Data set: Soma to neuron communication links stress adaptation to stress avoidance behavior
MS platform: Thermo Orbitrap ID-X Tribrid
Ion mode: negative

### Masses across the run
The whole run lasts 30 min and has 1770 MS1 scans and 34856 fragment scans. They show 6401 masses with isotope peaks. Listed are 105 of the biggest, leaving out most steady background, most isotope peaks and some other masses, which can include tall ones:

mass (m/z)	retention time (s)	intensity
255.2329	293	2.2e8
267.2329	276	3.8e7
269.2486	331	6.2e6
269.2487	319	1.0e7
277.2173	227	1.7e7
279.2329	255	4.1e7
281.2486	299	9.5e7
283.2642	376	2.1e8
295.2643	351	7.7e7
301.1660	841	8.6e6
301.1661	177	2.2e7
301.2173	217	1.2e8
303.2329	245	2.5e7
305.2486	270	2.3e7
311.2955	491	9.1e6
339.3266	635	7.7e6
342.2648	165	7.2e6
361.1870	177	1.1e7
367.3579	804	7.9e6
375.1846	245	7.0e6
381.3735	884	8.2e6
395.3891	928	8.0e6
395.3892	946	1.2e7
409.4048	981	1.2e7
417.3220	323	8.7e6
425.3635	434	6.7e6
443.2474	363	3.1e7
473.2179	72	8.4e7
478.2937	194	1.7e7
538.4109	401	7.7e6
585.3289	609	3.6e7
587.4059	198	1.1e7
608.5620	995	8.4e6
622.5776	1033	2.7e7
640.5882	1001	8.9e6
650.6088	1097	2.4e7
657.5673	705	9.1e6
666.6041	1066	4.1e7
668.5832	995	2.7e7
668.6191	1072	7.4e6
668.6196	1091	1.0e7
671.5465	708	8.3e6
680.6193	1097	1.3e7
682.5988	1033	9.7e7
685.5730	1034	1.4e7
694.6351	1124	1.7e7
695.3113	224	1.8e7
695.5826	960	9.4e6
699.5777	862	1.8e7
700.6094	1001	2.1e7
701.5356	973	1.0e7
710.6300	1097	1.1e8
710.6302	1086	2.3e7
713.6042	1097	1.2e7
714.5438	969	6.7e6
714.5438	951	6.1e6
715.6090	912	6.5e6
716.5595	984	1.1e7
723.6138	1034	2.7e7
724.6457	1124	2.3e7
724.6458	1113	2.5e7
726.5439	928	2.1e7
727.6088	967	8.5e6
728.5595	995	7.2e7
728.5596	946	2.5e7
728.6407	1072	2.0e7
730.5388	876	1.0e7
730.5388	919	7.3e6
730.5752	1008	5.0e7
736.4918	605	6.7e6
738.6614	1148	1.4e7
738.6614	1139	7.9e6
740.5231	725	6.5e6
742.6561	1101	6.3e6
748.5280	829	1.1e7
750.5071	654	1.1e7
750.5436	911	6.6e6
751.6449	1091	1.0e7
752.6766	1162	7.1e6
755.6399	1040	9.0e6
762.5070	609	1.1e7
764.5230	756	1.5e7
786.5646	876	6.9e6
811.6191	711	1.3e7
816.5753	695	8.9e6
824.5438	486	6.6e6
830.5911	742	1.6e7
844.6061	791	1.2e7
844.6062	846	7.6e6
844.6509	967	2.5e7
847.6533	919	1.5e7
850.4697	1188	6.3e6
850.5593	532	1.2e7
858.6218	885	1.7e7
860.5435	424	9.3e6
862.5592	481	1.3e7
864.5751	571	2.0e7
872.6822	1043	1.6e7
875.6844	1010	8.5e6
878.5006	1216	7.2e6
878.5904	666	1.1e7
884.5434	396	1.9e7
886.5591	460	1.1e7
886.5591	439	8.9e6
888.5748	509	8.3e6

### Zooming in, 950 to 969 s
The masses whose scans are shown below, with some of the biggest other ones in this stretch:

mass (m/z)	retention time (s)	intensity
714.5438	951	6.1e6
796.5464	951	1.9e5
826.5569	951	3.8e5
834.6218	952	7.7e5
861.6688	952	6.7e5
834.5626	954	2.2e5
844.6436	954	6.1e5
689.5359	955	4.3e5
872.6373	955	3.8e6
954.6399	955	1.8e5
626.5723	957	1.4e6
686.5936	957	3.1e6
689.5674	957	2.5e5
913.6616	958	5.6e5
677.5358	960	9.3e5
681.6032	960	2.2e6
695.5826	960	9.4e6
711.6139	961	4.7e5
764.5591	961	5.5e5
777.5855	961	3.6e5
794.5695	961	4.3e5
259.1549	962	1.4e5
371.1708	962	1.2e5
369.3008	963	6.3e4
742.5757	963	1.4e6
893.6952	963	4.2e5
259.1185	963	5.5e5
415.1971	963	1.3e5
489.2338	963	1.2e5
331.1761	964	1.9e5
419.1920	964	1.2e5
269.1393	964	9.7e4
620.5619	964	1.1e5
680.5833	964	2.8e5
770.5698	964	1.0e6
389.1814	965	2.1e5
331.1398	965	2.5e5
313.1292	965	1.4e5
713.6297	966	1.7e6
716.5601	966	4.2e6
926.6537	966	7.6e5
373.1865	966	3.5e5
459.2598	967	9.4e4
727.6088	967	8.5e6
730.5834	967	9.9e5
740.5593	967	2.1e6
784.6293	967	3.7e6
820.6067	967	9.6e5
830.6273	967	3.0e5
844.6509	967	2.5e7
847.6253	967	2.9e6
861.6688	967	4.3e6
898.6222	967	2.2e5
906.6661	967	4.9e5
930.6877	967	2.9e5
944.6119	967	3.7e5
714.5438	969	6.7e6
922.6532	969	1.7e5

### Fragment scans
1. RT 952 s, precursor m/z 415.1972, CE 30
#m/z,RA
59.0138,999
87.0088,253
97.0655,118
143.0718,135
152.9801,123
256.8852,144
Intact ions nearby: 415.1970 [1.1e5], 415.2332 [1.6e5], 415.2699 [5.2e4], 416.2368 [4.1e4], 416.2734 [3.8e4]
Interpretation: Best ion formula, uncertain: C20H31O9-. The spectrum may be mixed.
Peaks: 59.0138: C2H3O2- | 87.0088: C3H3O3- | 97.0655: C6H9O- | 143.0718: C7H11O3-

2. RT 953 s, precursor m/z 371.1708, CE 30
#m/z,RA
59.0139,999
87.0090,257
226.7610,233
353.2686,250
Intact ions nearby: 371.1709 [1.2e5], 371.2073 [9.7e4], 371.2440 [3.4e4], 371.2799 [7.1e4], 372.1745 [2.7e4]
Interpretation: The ion is C18H27O8-.
Peaks: 59.0139: C2H3O2- | 87.0090: C3H3O3-

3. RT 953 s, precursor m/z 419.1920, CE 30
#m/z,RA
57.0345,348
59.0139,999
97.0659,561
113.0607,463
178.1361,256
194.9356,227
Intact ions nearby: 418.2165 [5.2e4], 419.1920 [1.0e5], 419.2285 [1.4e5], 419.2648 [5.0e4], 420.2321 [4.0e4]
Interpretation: Best ion formula, uncertain: C19H31O10-. This scan alone may not settle the call. The spectrum may be mixed.
Peaks: 57.0345: C3H5O- | 59.0139: C2H3O2- | 97.0659: C6H9O- | 113.0607: C6H9O2- | 178.1361: C12H18O-•

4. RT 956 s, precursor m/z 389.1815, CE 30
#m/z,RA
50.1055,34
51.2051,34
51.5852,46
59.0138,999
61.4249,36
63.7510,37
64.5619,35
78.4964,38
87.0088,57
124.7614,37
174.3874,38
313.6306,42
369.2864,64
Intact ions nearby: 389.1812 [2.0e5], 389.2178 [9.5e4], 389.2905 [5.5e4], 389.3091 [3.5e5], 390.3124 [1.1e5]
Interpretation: Best ion formula, uncertain: C18H29O9-. The spectrum may be mixed.
Peaks: 59.0138: C2H3O2- | 87.0088: C3H3O3-

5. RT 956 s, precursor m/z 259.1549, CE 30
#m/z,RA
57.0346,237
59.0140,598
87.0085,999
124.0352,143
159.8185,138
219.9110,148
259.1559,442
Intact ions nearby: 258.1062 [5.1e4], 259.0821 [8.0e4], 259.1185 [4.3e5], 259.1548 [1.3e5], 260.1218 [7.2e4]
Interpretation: The ion is C13H23O5-.
Peaks: 57.0346: C3H5O- | 59.0140: C2H3O2- | 87.0085: C3H3O3- | 259.1559: C13H23O5- precursor

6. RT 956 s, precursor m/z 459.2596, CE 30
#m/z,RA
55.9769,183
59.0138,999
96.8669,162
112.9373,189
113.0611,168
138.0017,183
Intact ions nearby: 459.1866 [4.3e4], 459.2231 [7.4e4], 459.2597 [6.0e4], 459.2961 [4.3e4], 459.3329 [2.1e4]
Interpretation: Best ion formula, uncertain: C23H39O9-. The spectrum may be mixed.
Peaks: 59.0138: C2H3O2- | 113.0611: C6H9O2-

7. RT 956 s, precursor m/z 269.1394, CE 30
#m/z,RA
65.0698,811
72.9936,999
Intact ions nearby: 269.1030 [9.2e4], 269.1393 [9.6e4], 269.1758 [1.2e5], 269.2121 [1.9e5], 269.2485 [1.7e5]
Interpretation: The ion is C14H21O5-. This scan alone may not settle the call. The spectrum may be mixed.
Peaks: 72.9936: C2HO3-

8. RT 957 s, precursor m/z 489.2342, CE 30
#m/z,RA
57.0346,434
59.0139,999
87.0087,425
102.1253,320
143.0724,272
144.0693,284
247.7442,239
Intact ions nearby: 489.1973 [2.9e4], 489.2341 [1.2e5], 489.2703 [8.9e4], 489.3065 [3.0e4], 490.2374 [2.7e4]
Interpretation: Best ion formula, uncertain: C23H37O11-. This scan alone may not settle the call. The spectrum may be mixed.
Peaks: 57.0346: C3H5O- | 59.0139: C2H3O2- | 87.0087: C3H3O3-

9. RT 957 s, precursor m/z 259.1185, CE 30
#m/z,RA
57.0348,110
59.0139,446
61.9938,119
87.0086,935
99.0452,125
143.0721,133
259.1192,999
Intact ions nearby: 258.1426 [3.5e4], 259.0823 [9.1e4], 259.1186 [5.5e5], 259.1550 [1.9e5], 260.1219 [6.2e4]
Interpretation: The ion is C12H19O6-.
Peaks: 57.0348: C3H5O- | 59.0139: C2H3O2- | 87.0086: C3H3O3- | 99.0452: C5H7O2- | 143.0721: C7H11O3- | 259.1192: C12H19O6- precursor

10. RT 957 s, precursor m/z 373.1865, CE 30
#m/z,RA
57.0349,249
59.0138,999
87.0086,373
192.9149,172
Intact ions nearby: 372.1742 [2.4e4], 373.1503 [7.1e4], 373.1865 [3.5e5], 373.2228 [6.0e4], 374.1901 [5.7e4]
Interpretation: The ion is C18H29O8-.
Peaks: 57.0349: C3H5O- | 59.0138: C2H3O2- | 87.0086: C3H3O3-

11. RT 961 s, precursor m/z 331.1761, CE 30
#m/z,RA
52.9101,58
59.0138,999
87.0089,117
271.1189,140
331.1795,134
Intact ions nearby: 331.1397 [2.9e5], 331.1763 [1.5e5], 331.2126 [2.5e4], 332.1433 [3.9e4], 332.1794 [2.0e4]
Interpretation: The ion is C16H27O7-.
Peaks: 59.0138: C2H3O2- | 87.0089: C3H3O3- | 271.1189: C13H19O6- (loss of C3H8O) | 331.1795: C16H27O7- precursor

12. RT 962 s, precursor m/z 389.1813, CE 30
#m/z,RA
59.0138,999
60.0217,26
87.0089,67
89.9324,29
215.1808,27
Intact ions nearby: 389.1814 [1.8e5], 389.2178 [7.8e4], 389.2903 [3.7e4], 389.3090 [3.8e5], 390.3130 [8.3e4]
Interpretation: The ion is C18H29O9-.
Peaks: 59.0138: C2H3O2- | 87.0089: C3H3O3-

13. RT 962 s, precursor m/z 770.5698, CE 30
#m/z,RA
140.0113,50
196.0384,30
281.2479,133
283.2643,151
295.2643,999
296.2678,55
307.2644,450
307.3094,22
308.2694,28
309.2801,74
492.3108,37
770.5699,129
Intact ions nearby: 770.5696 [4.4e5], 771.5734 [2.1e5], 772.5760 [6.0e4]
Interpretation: [M-H]- of PE 19:1_19:1, C43H82NO8P (rule-based lipid annotation). Double-bond positions are not determined.
Peaks: 140.0113: C2H7NO4P- | 281.2479: C18H33O2- | 283.2643: C18H35O2- | 295.2643: C19H35O2- | 307.2644: C20H35O2- | 309.2801: C20H37O2- | 770.5699: C43H81NO8P- precursor

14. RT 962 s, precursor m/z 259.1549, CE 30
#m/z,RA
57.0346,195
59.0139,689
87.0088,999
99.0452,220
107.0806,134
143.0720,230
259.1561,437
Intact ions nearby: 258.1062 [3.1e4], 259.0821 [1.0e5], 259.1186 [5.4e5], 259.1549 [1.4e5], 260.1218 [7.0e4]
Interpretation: The ion is C13H23O5-.
Peaks: 57.0346: C3H5O- | 59.0139: C2H3O2- | 87.0088: C3H3O3- | 99.0452: C5H7O2- | 143.0720: C7H11O3- | 259.1561: C13H23O5- precursor

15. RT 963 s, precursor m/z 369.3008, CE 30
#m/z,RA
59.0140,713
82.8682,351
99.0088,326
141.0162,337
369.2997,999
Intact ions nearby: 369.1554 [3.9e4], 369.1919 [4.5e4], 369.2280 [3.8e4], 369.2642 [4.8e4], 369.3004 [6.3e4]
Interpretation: The ion is C22H41O4-.
Peaks: 59.0140: C2H3O2- | 99.0088: C4H3O3- | 369.2997: C22H41O4- precursor

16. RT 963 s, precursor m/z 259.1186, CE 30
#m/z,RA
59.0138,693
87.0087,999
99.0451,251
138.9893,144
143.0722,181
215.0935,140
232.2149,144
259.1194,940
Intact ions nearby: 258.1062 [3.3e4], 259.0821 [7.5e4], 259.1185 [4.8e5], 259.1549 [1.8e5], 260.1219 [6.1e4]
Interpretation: The ion is C12H19O6-.
Peaks: 59.0138: C2H3O2- | 87.0087: C3H3O3- | 99.0451: C5H7O2- | 143.0722: C7H11O3- | 215.0935: C10H15O5- (loss of C2H4O) | 259.1194: C12H19O6- precursor

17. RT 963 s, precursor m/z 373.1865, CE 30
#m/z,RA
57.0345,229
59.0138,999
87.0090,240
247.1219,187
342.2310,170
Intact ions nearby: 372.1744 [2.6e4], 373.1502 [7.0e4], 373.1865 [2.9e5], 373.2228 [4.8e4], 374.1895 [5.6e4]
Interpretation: The ion is C18H29O8-.
Peaks: 57.0345: C3H5O- | 59.0138: C2H3O2- | 87.0090: C3H3O3-

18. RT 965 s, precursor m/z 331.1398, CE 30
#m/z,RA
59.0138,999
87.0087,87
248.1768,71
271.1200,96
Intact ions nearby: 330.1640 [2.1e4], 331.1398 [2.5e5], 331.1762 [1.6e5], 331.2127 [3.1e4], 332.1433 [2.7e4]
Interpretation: The ion is C15H23O8-.
Peaks: 59.0138: C2H3O2- | 87.0087: C3H3O3-

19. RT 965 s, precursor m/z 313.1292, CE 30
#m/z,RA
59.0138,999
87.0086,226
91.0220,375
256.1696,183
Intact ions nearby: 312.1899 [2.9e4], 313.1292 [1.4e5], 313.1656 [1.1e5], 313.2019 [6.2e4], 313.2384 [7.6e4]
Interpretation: The ion is C15H21O7-. Another ion of the same compound would help confirm this.
Peaks: 59.0138: C2H3O2- | 87.0086: C3H3O3-

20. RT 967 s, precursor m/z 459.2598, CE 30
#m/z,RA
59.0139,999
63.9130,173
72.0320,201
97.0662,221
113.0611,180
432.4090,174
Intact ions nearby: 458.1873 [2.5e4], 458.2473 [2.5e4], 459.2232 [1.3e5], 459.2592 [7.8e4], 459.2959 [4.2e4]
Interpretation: Best ion formula, uncertain: C23H39O9-. The spectrum may be mixed.
Peaks: 59.0139: C2H3O2- | 97.0662: C6H9O- | 113.0611: C6H9O2-

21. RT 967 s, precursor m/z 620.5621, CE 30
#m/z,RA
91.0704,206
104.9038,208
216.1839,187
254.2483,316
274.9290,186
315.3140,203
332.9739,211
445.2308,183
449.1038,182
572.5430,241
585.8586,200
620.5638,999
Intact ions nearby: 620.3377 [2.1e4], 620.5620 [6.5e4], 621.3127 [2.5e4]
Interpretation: Best ion formula, uncertain: C39H74NO4-. This scan alone may not settle the call.

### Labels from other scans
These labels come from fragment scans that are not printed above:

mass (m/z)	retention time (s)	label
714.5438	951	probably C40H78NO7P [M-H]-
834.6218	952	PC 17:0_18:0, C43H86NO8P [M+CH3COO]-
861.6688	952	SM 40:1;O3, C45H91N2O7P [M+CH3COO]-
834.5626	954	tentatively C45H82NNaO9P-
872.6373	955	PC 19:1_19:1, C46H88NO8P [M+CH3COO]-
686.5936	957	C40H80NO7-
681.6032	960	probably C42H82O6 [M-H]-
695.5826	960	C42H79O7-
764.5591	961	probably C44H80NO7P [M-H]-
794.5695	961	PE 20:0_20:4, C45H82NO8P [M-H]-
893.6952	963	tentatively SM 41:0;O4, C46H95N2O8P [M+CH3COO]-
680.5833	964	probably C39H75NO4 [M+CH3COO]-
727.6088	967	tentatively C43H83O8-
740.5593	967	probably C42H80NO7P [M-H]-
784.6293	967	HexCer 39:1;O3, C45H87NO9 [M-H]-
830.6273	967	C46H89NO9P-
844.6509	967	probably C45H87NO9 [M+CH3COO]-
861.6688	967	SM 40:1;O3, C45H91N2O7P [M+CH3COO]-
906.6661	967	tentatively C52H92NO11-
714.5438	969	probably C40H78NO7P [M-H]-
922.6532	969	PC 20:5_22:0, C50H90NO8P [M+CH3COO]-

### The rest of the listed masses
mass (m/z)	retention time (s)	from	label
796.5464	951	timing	probably [M-H+CH3COONa]- of the molecule that gives 714.5438 (C40H78NO7P)
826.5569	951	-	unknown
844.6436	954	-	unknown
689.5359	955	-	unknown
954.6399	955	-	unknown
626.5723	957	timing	probably [M-H]- of the molecule that gives 686.5936 (C38H77NO5)
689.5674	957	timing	probably [M+NO3]- of the molecule that gives 686.5936 (C38H77NO5)
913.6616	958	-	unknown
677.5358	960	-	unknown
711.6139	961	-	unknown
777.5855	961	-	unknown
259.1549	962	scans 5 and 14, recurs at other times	C13H23O5- (perhaps background, or a peak's tail)
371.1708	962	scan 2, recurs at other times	C18H27O8- (perhaps background, or a peak's tail)
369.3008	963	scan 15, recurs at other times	C22H41O4- (perhaps background, or a peak's tail)
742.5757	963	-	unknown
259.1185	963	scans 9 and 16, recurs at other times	C12H19O6- (perhaps background, or a peak's tail)
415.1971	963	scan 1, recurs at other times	tentatively C20H31O9- (the spectrum may be mixed) (perhaps background, or a peak's tail)
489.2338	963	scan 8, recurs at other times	tentatively C23H37O11- (the spectrum may be mixed) (perhaps background, or a peak's tail)
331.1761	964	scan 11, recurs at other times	C16H27O7- (perhaps background, or a peak's tail)
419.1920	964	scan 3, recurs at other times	tentatively C19H31O10- (the spectrum may be mixed) (perhaps background, or a peak's tail)
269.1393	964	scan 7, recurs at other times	probably C14H21O5- (the spectrum may be mixed) (perhaps background, or a peak's tail)
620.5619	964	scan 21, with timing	probably [M-H]- of the molecule that gives 680.5833 (C39H75NO4)
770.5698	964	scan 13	PE 19:1_19:1, C43H82NO8P [M-H]-
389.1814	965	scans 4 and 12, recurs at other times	tentatively C18H29O9- (the spectrum may be mixed) (perhaps background, or a peak's tail)
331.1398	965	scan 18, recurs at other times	C15H23O8- (perhaps background, or a peak's tail)
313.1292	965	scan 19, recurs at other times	probably C15H21O7- (perhaps background, or a peak's tail)
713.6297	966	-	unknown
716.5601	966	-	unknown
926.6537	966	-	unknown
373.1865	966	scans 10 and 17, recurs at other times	C18H29O8- (perhaps background, or a peak's tail)
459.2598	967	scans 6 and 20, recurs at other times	tentatively C23H39O9- (the spectrum may be mixed) (perhaps background, or a peak's tail)
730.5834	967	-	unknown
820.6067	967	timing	probably [M+Cl]- of the molecule that gives 784.6293 (HexCer 39:1;O3)
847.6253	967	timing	probably [M+NO3]- of the molecule that gives 784.6293 (HexCer 39:1;O3)
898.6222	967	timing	probably [M+CF3COO]- of the molecule that gives 784.6293 (HexCer 39:1;O3)
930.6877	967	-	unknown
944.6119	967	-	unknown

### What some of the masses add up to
- At 951 s, 2 masses probably come from one molecule, C40H78NO7P: 714.5438 [M-H]- and 796.5464 [M-H+CH3COONa]-.
- At 957 s, 3 masses probably come from one molecule, C38H77NO5: 686.5936 [M+CH3COO]-, 626.5723 [M-H]- and 689.5674 [M+NO3]-.
- At 964 s, 2 masses probably come from one molecule, C39H75NO4: 680.5833 [M+CH3COO]- and 620.5619 [M-H]-.
- At 967 s, 4 masses probably come from one molecule, HexCer 39:1;O3 (C45H87NO9): 784.6293 [M-H]-, 820.6067 [M+Cl]-, 847.6253 [M+NO3]- and 898.6222 [M+CF3COO]-.